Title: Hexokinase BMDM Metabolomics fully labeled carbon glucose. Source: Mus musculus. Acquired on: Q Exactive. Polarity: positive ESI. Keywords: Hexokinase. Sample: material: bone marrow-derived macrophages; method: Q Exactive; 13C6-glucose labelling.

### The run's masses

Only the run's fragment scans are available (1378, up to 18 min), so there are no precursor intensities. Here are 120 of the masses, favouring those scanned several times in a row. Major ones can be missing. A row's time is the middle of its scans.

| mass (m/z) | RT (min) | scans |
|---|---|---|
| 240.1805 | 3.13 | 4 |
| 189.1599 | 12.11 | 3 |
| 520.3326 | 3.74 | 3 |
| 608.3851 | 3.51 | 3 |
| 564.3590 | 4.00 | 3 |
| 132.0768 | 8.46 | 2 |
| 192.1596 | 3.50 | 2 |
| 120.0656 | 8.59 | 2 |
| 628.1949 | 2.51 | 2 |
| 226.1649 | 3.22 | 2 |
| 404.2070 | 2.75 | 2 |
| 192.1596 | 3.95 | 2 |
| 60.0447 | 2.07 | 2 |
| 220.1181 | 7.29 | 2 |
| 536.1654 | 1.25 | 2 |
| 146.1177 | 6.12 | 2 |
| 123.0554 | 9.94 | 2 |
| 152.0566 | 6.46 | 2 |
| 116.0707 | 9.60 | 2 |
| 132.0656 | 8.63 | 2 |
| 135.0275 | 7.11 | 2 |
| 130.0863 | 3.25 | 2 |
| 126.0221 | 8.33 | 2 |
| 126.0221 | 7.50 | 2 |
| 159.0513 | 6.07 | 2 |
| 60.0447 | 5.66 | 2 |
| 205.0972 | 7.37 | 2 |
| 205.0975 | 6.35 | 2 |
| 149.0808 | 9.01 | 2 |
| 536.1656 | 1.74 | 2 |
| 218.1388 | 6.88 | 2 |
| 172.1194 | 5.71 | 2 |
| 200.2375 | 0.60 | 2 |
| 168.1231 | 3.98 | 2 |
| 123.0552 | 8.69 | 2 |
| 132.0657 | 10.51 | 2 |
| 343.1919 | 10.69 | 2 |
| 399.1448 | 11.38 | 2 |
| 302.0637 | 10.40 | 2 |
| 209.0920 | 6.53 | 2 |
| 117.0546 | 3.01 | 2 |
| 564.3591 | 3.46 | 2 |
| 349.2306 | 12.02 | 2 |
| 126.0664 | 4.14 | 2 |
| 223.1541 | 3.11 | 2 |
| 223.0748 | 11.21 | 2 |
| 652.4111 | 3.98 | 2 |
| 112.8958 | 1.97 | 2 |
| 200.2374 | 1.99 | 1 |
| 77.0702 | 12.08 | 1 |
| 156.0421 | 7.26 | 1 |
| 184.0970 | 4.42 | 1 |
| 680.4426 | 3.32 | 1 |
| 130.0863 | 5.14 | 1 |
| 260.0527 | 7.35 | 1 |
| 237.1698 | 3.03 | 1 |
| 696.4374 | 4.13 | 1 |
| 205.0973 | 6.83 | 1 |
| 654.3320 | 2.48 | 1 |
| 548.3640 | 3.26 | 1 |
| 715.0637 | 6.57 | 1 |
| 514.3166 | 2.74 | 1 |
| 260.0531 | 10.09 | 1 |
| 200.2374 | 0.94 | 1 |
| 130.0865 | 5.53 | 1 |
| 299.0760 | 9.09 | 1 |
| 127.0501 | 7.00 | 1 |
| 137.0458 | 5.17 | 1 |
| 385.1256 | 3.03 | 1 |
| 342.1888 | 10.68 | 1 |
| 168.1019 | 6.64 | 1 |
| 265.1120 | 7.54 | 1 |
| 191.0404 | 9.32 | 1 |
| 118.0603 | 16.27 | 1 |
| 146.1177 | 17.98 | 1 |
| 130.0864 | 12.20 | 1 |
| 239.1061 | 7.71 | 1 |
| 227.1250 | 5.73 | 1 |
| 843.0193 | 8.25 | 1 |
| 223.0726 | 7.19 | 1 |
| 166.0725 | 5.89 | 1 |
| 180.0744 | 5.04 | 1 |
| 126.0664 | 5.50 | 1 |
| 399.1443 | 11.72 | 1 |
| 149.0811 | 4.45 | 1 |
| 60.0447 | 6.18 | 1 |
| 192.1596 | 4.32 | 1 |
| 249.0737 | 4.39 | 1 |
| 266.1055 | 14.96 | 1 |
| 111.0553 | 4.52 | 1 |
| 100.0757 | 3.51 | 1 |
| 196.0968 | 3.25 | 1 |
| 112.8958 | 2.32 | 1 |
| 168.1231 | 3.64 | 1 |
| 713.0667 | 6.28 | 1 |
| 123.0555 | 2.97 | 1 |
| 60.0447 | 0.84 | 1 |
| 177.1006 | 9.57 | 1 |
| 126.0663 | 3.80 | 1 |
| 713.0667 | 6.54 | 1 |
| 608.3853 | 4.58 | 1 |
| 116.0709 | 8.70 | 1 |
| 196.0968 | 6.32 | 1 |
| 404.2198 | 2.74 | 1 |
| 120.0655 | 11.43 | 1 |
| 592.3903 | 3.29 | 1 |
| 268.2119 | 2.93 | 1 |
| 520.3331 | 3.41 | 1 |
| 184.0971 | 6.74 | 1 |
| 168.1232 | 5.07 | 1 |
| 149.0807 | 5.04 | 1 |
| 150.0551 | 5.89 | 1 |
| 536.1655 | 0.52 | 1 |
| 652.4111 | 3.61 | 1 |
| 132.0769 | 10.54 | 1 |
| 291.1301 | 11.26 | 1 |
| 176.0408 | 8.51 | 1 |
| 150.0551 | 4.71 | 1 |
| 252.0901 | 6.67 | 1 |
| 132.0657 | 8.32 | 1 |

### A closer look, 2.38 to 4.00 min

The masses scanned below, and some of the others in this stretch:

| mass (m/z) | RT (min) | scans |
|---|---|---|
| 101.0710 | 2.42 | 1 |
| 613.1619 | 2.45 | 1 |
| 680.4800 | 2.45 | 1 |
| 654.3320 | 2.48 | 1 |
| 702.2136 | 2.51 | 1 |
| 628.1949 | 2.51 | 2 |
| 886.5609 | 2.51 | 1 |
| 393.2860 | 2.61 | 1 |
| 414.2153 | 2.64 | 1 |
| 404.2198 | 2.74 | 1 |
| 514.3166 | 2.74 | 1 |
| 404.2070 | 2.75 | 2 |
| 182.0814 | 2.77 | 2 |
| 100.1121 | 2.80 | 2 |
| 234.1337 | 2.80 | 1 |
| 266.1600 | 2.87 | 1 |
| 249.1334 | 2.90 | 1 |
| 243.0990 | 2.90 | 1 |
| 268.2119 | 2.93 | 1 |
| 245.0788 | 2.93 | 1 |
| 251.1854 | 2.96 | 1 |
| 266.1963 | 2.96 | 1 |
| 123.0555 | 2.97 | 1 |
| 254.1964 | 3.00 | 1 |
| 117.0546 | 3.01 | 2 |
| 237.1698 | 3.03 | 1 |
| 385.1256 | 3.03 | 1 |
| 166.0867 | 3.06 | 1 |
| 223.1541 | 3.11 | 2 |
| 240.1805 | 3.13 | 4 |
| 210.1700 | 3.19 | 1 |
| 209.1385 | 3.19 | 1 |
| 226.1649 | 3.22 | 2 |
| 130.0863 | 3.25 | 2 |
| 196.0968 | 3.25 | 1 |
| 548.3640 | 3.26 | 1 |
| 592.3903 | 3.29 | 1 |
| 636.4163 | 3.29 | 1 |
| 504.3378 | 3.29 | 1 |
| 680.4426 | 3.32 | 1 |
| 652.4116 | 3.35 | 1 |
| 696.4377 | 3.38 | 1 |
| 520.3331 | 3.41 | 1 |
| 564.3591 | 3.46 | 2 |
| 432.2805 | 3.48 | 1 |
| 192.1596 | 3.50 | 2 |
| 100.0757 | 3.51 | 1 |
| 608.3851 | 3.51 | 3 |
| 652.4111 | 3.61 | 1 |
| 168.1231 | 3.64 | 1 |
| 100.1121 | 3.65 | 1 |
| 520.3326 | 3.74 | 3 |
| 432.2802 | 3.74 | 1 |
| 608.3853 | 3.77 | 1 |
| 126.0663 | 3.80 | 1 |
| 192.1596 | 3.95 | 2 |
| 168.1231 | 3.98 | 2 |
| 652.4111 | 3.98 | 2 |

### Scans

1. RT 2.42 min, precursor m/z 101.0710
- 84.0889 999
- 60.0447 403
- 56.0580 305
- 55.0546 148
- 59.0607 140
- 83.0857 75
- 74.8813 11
Best ion formula, uncertain: C4H9N2O+. Much of the strong signal is not assigned to this ion.

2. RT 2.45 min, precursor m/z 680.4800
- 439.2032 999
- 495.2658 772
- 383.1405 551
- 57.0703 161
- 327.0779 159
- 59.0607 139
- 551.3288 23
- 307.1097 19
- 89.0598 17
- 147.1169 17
Best ion formula, uncertain: C42H67NO4P+. This spectrum alone may not be enough to confirm it. (p = 0.62).
Fragment ions:
57.0703 C4H9+
327.0779 C18H16O4P+
383.1405 C22H24O4P+
439.2032 C26H32O4P+
495.2658 C30H40O4P+
Possible structures for C42H63O4P [M+NH4]+ (probability):
Tris(2,4-di-tert-butylphenyl)phosphate, CC(C)(C)c1ccc(OP(=O)(Oc2ccc(C(C)(C)C)cc2C(C)(C)C)Oc2ccc(C(C)(C)C)cc2C(C)(C)C)c(C(C)(C)C)c1 (43%)
not listed (57%)

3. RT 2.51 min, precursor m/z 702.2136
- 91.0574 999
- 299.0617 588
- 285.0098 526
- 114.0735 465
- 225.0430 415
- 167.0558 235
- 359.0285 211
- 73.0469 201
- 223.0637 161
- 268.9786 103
Reads as siloxane background ion. (p = 0.95)

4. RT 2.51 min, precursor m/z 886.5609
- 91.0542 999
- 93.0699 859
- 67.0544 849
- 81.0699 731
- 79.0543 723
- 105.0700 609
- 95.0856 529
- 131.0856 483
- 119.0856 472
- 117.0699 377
Small ions: 131.0856 C10H11+, 119.0856 C9H11+, 117.0699 C9H9+, 105.0700 C8H9+, 95.0856 C7H11+, 93.0699 C7H9+, 91.0542 C7H7+, 81.0699 C6H9+, 79.0543 C6H7+, 67.0544 C5H7+. No confident formula. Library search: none.

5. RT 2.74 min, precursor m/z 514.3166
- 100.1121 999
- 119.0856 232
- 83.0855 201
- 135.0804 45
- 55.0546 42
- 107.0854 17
Best ion formula, uncertain: C30H44NO6+. (p = 0.81).
Fragment ions:
55.0546 C4H7+
83.0855 C6H11+
100.1121 C6H14N+
119.0856 C9H11+
135.0804 C9H11O+

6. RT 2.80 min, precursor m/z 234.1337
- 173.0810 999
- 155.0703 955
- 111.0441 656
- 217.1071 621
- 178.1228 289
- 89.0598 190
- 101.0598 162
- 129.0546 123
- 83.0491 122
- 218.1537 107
Composition C10H20NO5+; not identified further. (p = 1.00).
Fragment ions:
83.0491 C5H7O+
89.0598 C4H9O2+
101.0598 C5H9O2+
111.0441 C6H7O2+
129.0546 C6H9O3+
155.0703 C8H11O3+
173.0810 C8H13O4+ (loss of C2H7NO)
217.1071 C10H17O5+ (loss of NH3)

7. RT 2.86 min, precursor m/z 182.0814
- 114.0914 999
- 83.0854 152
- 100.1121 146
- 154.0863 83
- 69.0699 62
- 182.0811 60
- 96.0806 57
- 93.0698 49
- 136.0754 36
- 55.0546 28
Composition C9H12NO3+; not identified further. (p = 0.95).
Fragment ions:
69.0699 C5H9+
83.0854 C6H11+ (loss of C3HNO3)
93.0698 C7H9+ (loss of C2H3NO3)
96.0806 C6H10N+ (loss of C3H2O3)
154.0863 C8H12NO2+ (loss of CO)
182.0811 precursor

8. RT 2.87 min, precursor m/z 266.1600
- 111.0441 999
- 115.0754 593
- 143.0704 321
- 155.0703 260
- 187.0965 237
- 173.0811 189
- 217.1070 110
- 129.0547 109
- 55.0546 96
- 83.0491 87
Likely formula C11H20O6 ([M+NH4]+, ion C11H24NO6+). (p = 0.98).
Fragment ions:
55.0546 C4H7+
83.0491 C5H7O+
111.0441 C6H7O2+
115.0754 C6H11O2+
129.0547 C6H9O3+
143.0704 C7H11O3+
155.0703 C8H11O3+
173.0811 C8H13O4+
187.0965 C9H15O4+
217.1070 C10H17O5+
Possible structures for C11H20O6 [M+NH4]+ (probability):
6-O-[2-(2-hydroxyethoxy)ethyl] 1-O-methyl hexanedioate, COC(=O)CCCCC(=O)OCCOCCO (in silico) (15%)
O=C(O)CCCCCC(=O)OCCOCCO (in silico) (3%)
not listed (82%)

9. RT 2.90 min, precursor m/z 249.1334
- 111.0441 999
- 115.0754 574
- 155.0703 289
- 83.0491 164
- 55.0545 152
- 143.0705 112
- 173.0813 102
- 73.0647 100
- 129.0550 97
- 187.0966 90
Elutes with scan 8, and the two masses fit one molecule, C11H20O6, as [M+NH4]+ there and [M+H]+ here. That would make the ion C11H21O6+.
Fragment ions:
55.0545 C4H7+
73.0647 C4H9O+
83.0491 C5H7O+
111.0441 C6H7O2+
115.0754 C6H11O2+
129.0550 C6H9O3+
143.0705 C7H11O3+
155.0703 C8H11O3+
173.0813 C8H13O4+ (loss of C3H8O2)
187.0966 C9H15O4+ (loss of C2H6O2)
Possible structures for C11H20O6 [M+H]+ (probability):
6-O-[2-(2-hydroxyethoxy)ethyl] 1-O-methyl hexanedioate, COC(=O)CCCCC(=O)OCCOCCO (in silico) (13%)
O=C(O)CCCCCC(=O)OCCOCCO (in silico) (4%)
not listed (83%)

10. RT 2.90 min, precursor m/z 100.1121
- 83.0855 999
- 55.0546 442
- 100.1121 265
Composition C6H14N+; not identified further. (p = 1.00).
Fragment ions:
55.0546 C4H7+ (loss of C2H7N)
83.0855 C6H11+ (loss of NH3)
100.1121 precursor

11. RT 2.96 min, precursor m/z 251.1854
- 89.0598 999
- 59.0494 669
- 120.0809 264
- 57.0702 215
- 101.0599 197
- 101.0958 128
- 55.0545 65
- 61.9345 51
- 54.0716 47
Level 4: C12H26O5 | [M+H]+.
Fragment ions:
55.0545 C4H7+
57.0702 C4H9+
59.0494 C3H7O+
89.0598 C4H9O2+
101.0599 C5H9O2+
101.0958 C6H13O+

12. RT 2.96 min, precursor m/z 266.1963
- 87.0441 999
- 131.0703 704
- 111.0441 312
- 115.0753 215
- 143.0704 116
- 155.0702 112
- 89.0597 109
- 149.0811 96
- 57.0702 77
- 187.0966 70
Likely formula C12H24O5 ([M+NH4]+, ion C12H28NO5+). (p = 0.92).
Fragment ions:
57.0702 C4H9+
87.0441 C4H7O2+
89.0597 C4H9O2+
111.0441 C6H7O2+
115.0753 C6H11O2+
131.0703 C6H11O3+
143.0704 C7H11O3+
149.0811 C6H13O4+

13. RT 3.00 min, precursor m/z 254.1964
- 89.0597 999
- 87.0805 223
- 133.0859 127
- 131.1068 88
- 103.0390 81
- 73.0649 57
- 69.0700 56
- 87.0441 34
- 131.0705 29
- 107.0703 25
Likely 2-[2-[2-(2-propoxyethoxy)ethoxy]ethoxy]ethanol, CCCOCCOCCOCCOCCO (C11H24O5, [M+NH4]+). (p = 0.72). Likely class: Organooxygen compounds.
Fragment ions:
69.0700 C5H9+
73.0649 C4H9O+ (*COCCC)
87.0805 C5H11O+ (*CCOCCC)
89.0597 C4H9O2+ (*CCOCCO)
103.0390 C4H7O3+
131.1068 C7H15O2+ (*CCOCCOCCC)
133.0859 C6H13O3+ (*CCOCCOCCO)
Possible structures for C11H24O5 [M+NH4]+ (probability):
2-[2-[2-(2-propoxyethoxy)ethoxy]ethoxy]ethanol, CCCOCCOCCOCCOCCO (72%)
not listed (28%)

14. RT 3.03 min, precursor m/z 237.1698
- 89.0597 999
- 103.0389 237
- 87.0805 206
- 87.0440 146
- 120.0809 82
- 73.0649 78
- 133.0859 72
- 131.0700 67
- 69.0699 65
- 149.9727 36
Appears at about the same time as scan 13, and the two masses fit one molecule, C11H24O5, as [M+NH4]+ there and [M+H]+ here. Tentatively 2-[2-[2-(2-propoxyethoxy)ethoxy]ethoxy]ethanol, CCCOCCOCCOCCOCCO (C11H24O5, [M+H]+). (p = 0.62).
Fragment ions:
69.0699 C5H9+
73.0649 C4H9O+
87.0440 C4H7O2+
87.0805 C5H11O+
89.0597 C4H9O2+
103.0389 C4H7O3+
133.0859 C6H13O3+
Possible structures for C11H24O5 [M+H]+ (probability):
2-[2-[2-(2-propoxyethoxy)ethoxy]ethoxy]ethanol, CCCOCCOCCOCCOCCO (62%)
not listed (38%)

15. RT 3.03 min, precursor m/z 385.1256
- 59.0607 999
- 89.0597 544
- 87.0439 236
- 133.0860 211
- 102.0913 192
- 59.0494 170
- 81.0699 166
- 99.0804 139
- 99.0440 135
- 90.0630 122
Small ions: 133.0860 C6H13O3+, 102.0913 C5H12NO+, 99.0804 C6H11O+, 99.0440 C5H7O2+, 89.0597 C4H9O2+, 87.0439 C4H7O2+, 81.0699 C6H9+, 59.0607 C2H7N2+, 59.0494 C3H7O+. Ranked ion formulas (unconfirmed): C17H17N6O5+ 0.39. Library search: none.

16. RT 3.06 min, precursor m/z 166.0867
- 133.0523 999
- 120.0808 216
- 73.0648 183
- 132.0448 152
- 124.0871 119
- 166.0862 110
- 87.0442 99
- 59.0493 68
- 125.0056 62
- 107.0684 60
Likely formula C9H11NO2 ([M+H]+, ion C9H12NO2+). (p = 0.80).
Fragment ions:
59.0493 C3H7O+
73.0648 C4H9O+ (loss of C5H3NO)
87.0442 C4H7O2+ (loss of C5H5N)
120.0808 C8H10N+ (loss of CH2O2)
132.0448 C8H6NO+
133.0523 C8H7NO+•
166.0862 precursor

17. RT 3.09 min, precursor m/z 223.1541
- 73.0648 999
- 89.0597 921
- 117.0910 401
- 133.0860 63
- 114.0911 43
Likely 3,6,9,12-Tetraoxatetradecan-1-ol, CCOCCOCCOCCOCCO (C10H22O5, [M+H]+). (p = 0.80). Likely class: Organooxygen compounds.
Fragment ions:
73.0648 C4H9O+ (*CCOCC)
89.0597 C4H9O2+
117.0910 C6H13O2+ (*CCOCCOCC)
133.0860 C6H13O3+ (loss of C4H10O2)
Possible structures for C10H22O5 [M+H]+ (probability):
3,6,9,12-Tetraoxatetradecan-1-ol, CCOCCOCCOCCOCCO (80%)
not listed (20%)

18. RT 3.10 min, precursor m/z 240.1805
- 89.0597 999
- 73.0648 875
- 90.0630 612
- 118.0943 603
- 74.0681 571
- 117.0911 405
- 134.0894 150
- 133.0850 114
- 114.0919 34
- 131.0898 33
Comes out with scan 17, and the two masses fit one molecule, C10H22O5, as [M+H]+ there and [M+NH4]+ here. The ion is then C10H26NO5+.
Fragment ions:
73.0648 C4H9O+
89.0597 C4H9O2+
117.0911 C6H13O2+

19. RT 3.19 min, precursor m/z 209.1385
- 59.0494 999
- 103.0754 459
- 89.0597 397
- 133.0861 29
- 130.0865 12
Likely COCCOCCOCCOCCO (C9H20O5, [M+H]+). (p = 0.82). Likely class: Organooxygen compounds.
Fragment ions:
59.0494 C3H7O+
89.0597 C4H9O2+
103.0754 C5H11O2+ (*CCOCCOC)
Possible structures for C9H20O5 [M+H]+ (probability):
COCCOCCOCCOCCO (82%)
not listed (18%)

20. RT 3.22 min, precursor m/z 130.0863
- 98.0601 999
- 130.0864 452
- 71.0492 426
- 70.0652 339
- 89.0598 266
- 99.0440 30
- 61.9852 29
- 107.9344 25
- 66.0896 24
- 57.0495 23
Composition C6H12NO2+; not identified further. (p = 1.00).
Fragment ions:
70.0652 C4H8N+ (loss of C2H4O2)
71.0492 C4H7O+ (loss of C2H5NO)
89.0598 C4H9O2+ (loss of C2H3N)
98.0601 C5H8NO+ (loss of CH4O)
130.0864 precursor

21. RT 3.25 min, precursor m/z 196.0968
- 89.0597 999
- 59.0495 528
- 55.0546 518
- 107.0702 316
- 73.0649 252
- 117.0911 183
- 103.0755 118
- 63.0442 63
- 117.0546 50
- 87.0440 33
Best ion formula, uncertain: C10H14NO3+. (p = 0.75).
Fragment ions:
55.0546 C4H7+
59.0495 C3H7O+
63.0442 C2H7O2+
73.0649 C4H9O+
89.0597 C4H9O2+
103.0755 C5H11O2+ (loss of C5H3NO)
107.0702 C4H11O3+ (loss of C6H3N)
117.0546 C5H9O3+ (loss of C5H5N)

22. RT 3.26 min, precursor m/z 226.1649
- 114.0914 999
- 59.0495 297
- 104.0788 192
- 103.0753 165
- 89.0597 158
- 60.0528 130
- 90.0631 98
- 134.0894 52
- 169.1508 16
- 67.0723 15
Appears at about the same time as scan 19, and the two masses fit one molecule, C9H20O5, as [M+H]+ there and [M+NH4]+ here. So this ion is probably C9H24NO5+.
Fragment ions:
59.0495 C3H7O+
89.0597 C4H9O2+
103.0753 C5H11O2+

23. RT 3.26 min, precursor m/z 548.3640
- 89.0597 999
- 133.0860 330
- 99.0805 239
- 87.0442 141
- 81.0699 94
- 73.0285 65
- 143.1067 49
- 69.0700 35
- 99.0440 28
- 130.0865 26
Likely formula C24H50O12 ([M+NH4]+, ion C24H54NO12+). (p = 0.96).
Fragment ions:
73.0285 C3H5O2+
81.0699 C6H9+
87.0442 C4H7O2+
89.0597 C4H9O2+
99.0805 C6H11O+
133.0860 C6H13O3+
143.1067 C8H15O2+

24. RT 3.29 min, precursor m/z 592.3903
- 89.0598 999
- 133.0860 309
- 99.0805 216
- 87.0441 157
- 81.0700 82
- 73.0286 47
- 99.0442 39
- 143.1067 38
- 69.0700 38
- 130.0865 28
Likely formula C26H54O13 ([M+NH4]+, ion C26H58NO13+). (p = 0.95).
Fragment ions:
73.0286 C3H5O2+
81.0700 C6H9+
87.0441 C4H7O2+
89.0598 C4H9O2+
99.0805 C6H11O+
133.0860 C6H13O3+

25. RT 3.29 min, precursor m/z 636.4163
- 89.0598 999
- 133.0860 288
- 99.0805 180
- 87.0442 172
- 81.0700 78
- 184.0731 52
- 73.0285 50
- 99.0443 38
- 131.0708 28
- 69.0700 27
Likely formula C28H58O14 ([M+NH4]+, ion C28H62NO14+). (p = 0.95).
Fragment ions:
73.0285 C3H5O2+
81.0700 C6H9+
87.0442 C4H7O2+
89.0598 C4H9O2+
99.0805 C6H11O+
133.0860 C6H13O3+

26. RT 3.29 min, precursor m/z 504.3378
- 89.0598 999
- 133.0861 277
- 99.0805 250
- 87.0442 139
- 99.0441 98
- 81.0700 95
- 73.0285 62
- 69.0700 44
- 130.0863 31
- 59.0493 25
Likely formula C22H46O11 ([M+NH4]+, ion C22H50NO11+). (p = 0.97).
Fragment ions:
69.0700 C5H9+
73.0285 C3H5O2+
81.0700 C6H9+
87.0442 C4H7O2+
89.0598 C4H9O2+
99.0441 C5H7O2+
99.0805 C6H11O+
133.0861 C6H13O3+
Possible structures for C22H46O11 [M+NH4]+ (probability):
CCC(CO)(CO)COCCOCCOCCOCCOCCOCCOCCOCCO (in silico) (9%)
CCC(O)COCCOCCOCCOCCOCCOCCOCCOCCOCCO (3%)
not listed (88%)

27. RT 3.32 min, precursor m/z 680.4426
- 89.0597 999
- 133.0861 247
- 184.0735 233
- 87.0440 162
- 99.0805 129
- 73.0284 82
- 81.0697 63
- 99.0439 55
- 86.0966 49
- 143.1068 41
Tentatively OCCOCCOCCOCCOCCOCCOCCCCOCCOCCOCCOCCOCCOCCOCCO or a related isomer (C30H62O15, [M+NH4]+). (p = 0.51). Likely class: Organooxygen compounds.
Fragment ions:
73.0284 C3H5O2+
81.0697 C6H9+
87.0440 C4H7O2+
89.0597 C4H9O2+
99.0439 C5H7O2+
99.0805 C6H11O+
133.0861 C6H13O3+
143.1068 C8H15O2+

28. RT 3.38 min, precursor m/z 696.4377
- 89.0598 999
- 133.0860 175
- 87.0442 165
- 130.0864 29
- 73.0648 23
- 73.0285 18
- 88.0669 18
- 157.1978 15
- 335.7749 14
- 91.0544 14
Tentatively HO-PEG15-OH, OCCOCCOCCOCCOCCOCCOCCOCCOCCOCCOCCOCCOCCOCCOCCO (C30H62O16, [M+NH4]+). (p = 0.65).
Fragment ions:
87.0442 C4H7O2+
89.0598 C4H9O2+
133.0860 C6H13O3+
Possible structures for C30H62O16 [M+NH4]+ (probability):
HO-PEG15-OH, OCCOCCOCCOCCOCCOCCOCCOCCOCCOCCOCCOCCOCCOCCOCCO (65%)
not listed (35%)

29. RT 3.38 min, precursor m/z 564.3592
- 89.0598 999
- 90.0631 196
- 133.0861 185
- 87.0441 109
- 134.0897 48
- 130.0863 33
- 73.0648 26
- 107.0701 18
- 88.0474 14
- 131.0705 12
Formula C24H50O13, ion [M+NH4]+. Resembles dodecaethylene glycol (OCCOCCOCCOCCOCCOCCOCCOCCOCCOCCOCCOCCO) but not peak for peak; possibly an isomer. Class: Organic oxygen compounds > Organooxygen compounds.
Fragment ions:
73.0648 C4H9O+
87.0441 C4H7O2+
89.0598 C4H9O2+
131.0705 C6H11O3+
133.0861 C6H13O3+

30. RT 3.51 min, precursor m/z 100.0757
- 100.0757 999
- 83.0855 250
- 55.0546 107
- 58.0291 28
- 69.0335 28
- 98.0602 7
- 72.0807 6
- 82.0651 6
Composition C5H10NO+; not identified further.

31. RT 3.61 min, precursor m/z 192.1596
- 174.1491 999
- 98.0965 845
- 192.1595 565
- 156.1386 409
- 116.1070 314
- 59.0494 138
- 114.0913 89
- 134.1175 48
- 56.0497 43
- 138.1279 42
[M+H]+, C9H21NO3, C(C(C)O)N(CC(C)O)CC(C)O, Triisopropanolamine [level 2].
Fragment ions:
59.0494 C3H7O+
98.0965 C6H12N+
114.0913 C6H12NO+
116.1070 C6H14NO+ (loss of C3H8O2)
138.1279 C9H16N+ (loss of 3 H2O)
156.1386 C9H18NO+ (loss of 2 H2O)
174.1491 C9H20NO2+ (loss of H2O)
192.1595 precursor

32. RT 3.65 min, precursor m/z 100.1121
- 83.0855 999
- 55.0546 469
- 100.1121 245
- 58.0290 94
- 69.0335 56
Composition C6H14N+; not identified further. (p = 1.00). Likely class: Organonitrogen compounds.
Fragment ions:
55.0546 C4H7+ (loss of C2H7N)
83.0855 C6H11+ (loss of NH3)
100.1121 precursor

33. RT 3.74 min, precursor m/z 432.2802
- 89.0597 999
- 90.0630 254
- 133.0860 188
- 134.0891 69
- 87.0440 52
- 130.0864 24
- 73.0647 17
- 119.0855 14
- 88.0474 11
Likely Nonaethylene glycol, OCCOCCOCCOCCOCCOCCOCCOCCOCCO (C18H38O10, [M+NH4]+). (p = 0.85). Likely class: Organooxygen compounds.
Fragment ions:
87.0440 C4H7O2+
89.0597 C4H9O2+ (*CCOCCO)
133.0860 C6H13O3+ (*CCOCCOCCO)
Possible structures for C18H38O10 [M+NH4]+ (probability):
Nonaethylene glycol, OCCOCCOCCOCCOCCOCCOCCOCCOCCO (85%)
not listed (15%)

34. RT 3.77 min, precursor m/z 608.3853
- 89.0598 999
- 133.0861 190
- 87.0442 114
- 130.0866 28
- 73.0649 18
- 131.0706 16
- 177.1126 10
C26H54O14, seen as [M+NH4]+; assigned to HO-PEG13-OH, OCCOCCOCCOCCOCCOCCOCCOCCOCCOCCOCCOCCOCCO. (p = 0.97). Likely class: Organooxygen compounds.
Fragment ions:
87.0442 C4H7O2+
89.0598 C4H9O2+ (*CCOCCO)
133.0861 C6H13O3+ (*CCOCCOCCO)
Possible structures for C26H54O14 [M+NH4]+ (probability):
HO-PEG13-OH, OCCOCCOCCOCCOCCOCCOCCOCCOCCOCCOCCOCCOCCO (97%)
not listed (3%)

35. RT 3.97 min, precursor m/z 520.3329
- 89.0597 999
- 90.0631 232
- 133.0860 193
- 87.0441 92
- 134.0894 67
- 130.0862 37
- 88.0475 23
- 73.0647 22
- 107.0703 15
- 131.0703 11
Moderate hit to undecaethylene glycol, OCCOCCOCCOCCOCCOCCOCCOCCOCCOCCOCCO; C22H46O12 as [M+NH4]+. The formula is firmer than the structure. Belongs to Organic oxygen compounds > Organooxygen compounds.
Fragment ions:
73.0647 C4H9O+
87.0441 C4H7O2+
89.0597 C4H9O2+
131.0703 C6H11O3+
133.0860 C6H13O3+

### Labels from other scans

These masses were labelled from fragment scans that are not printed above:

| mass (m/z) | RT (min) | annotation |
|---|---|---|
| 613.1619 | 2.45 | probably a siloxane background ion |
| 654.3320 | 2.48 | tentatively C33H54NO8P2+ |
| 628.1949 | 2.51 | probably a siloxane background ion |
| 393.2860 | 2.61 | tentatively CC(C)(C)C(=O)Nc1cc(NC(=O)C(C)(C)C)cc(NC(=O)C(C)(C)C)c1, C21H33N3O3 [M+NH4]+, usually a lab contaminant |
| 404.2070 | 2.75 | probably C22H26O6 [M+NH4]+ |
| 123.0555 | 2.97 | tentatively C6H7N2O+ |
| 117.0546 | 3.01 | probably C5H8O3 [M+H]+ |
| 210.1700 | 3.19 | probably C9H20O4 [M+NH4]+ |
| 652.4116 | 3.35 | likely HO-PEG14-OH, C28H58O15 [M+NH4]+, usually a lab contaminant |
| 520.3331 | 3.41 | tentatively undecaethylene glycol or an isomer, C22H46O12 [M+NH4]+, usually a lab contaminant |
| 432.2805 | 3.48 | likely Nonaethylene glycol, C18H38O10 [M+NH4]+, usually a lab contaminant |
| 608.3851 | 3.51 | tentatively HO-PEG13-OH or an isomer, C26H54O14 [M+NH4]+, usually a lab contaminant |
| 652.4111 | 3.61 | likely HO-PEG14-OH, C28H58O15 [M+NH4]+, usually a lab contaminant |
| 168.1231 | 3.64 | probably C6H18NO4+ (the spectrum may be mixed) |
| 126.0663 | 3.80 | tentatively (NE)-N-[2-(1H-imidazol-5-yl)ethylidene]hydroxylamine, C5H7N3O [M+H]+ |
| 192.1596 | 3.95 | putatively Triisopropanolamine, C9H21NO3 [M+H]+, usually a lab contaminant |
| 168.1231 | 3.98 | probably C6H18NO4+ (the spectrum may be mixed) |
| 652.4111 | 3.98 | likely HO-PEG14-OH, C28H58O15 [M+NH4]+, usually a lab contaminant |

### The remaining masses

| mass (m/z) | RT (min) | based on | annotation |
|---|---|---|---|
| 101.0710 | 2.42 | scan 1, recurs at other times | tentatively C4H9N2O+ (the spectrum may be mixed) (perhaps background, or a peak's tail) |
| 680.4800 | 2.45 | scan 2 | tentatively C42H67NO4P+ |
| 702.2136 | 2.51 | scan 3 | probably a siloxane background ion |
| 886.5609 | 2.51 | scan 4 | unknown |
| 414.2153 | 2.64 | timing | probably [M+K]+ of the molecule that gives 393.2860 (C21H33N3O3), usually a lab contaminant |
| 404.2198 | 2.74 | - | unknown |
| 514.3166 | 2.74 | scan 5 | tentatively C30H44NO6+ |
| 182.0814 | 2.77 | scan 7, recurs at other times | C9H12NO3+ (perhaps background, or a peak's tail) |
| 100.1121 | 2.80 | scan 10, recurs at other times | C6H14N+ (perhaps background, or a peak's tail) |
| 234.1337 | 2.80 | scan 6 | C10H20NO5+ |
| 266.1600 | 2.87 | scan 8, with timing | probably [M+NH4]+ of the molecule that gives 249.1334 (C11H20O6) |
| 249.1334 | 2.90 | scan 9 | probably C11H20O6 [M+H]+ |
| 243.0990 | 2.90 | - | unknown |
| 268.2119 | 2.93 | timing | probably [M+NH4]+ of the molecule that gives 251.1854 (C12H26O5) |
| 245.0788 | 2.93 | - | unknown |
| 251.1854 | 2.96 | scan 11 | probably C12H26O5 [M+H]+ |
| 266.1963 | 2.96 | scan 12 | probably C12H24O5 [M+NH4]+ |
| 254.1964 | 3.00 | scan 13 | likely 2-[2-[2-(2-propoxyethoxy)ethoxy]ethoxy]ethanol, C11H24O5 [M+NH4]+, usually a lab contaminant |
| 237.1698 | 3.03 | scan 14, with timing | probably [M+H]+ of the molecule that gives 254.1964 (C11H24O5), usually a lab contaminant |
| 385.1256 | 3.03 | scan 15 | unknown |
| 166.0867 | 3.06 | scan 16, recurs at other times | probably C9H11NO2 [M+H]+ (perhaps background, or a peak's tail) |
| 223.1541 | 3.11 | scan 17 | likely 3,6,9,12-Tetraoxatetradecan-1-ol, C10H22O5 [M+H]+, usually a lab contaminant |
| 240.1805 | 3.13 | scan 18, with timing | probably [M+NH4]+ of the molecule that gives 223.1541 (likely 3,6,9,12-Tetraoxatetradecan-1-ol), usually a lab contaminant |
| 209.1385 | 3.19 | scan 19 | likely COCCOCCOCCOCCO, C9H20O5 [M+H]+, usually a lab contaminant |
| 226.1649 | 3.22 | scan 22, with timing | probably [M+NH4]+ of the molecule that gives 209.1385 (likely COCCOCCOCCOCCO), usually a lab contaminant |
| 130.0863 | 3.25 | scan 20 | C6H12NO2+ |
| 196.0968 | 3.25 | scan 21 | tentatively C10H14NO3+ |
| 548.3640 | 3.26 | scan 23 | probably C24H50O12 [M+NH4]+, in a PEG-type series, so probably a contaminant |
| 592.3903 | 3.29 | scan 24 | probably C26H54O13 [M+NH4]+, in a PEG-type series, so probably a contaminant |
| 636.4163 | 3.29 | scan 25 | probably C28H58O14 [M+NH4]+, in a PEG-type series, so probably a contaminant |
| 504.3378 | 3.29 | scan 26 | probably C22H46O11 [M+NH4]+, in a PEG-type series, so probably a contaminant |
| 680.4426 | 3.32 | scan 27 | tentatively OCCOCCOCCOCCOCCOCCOCCCCOCCOCCOCCOCCOCCOCCOCCO or an isomer, C30H62O15 [M+NH4]+, usually a lab contaminant |
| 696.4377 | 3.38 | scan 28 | tentatively HO-PEG15-OH, C30H62O16 [M+NH4]+, usually a lab contaminant |
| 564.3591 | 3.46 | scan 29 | tentatively dodecaethylene glycol or an isomer, C24H50O13 [M+NH4]+, usually a lab contaminant |
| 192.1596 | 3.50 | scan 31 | putatively Triisopropanolamine, C9H21NO3 [M+H]+, usually a lab contaminant |
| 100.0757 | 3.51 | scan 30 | probably C5H10NO+ |
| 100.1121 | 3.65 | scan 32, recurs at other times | C6H14N+ (perhaps background, or a peak's tail) |
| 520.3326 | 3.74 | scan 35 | tentatively undecaethylene glycol or an isomer, C22H46O12 [M+NH4]+, usually a lab contaminant |
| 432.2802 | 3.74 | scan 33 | likely Nonaethylene glycol, C18H38O10 [M+NH4]+, usually a lab contaminant |
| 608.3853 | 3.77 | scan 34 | HO-PEG13-OH, C26H54O14 [M+NH4]+, usually a lab contaminant |

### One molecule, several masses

- At 2.61 min, 2 masses probably come from one molecule, tentatively CC(C)(C)C(=O)Nc1cc(NC(=O)C(C)(C)C)cc(NC(=O)C(C)(C)C)c1 (C21H33N3O3), usually a lab contaminant: 393.2860 [M+NH4]+ and 414.2153 [M+K]+.
- At 2.90 min, 2 masses probably come from one molecule, C11H20O6: 249.1334 [M+H]+ and 266.1600 [M+NH4]+.
- At 2.96 min, 2 masses probably come from one molecule, C12H26O5: 251.1854 [M+H]+ and 268.2119 [M+NH4]+.
- At 3.00 min, 2 masses probably come from one molecule, likely 2-[2-[2-(2-propoxyethoxy)ethoxy]ethoxy]ethanol (C11H24O5), usually a lab contaminant: 254.1964 [M+NH4]+ and 237.1698 [M+H]+.
- At 3.11 min, 2 masses probably come from one molecule, likely 3,6,9,12-Tetraoxatetradecan-1-ol (C10H22O5), usually a lab contaminant: 223.1541 [M+H]+ and 240.1805 [M+NH4]+.
- At 3.19 min, 2 masses probably come from one molecule, likely COCCOCCOCCOCCO (C9H20O5), usually a lab contaminant: 209.1385 [M+H]+ and 226.1649 [M+NH4]+.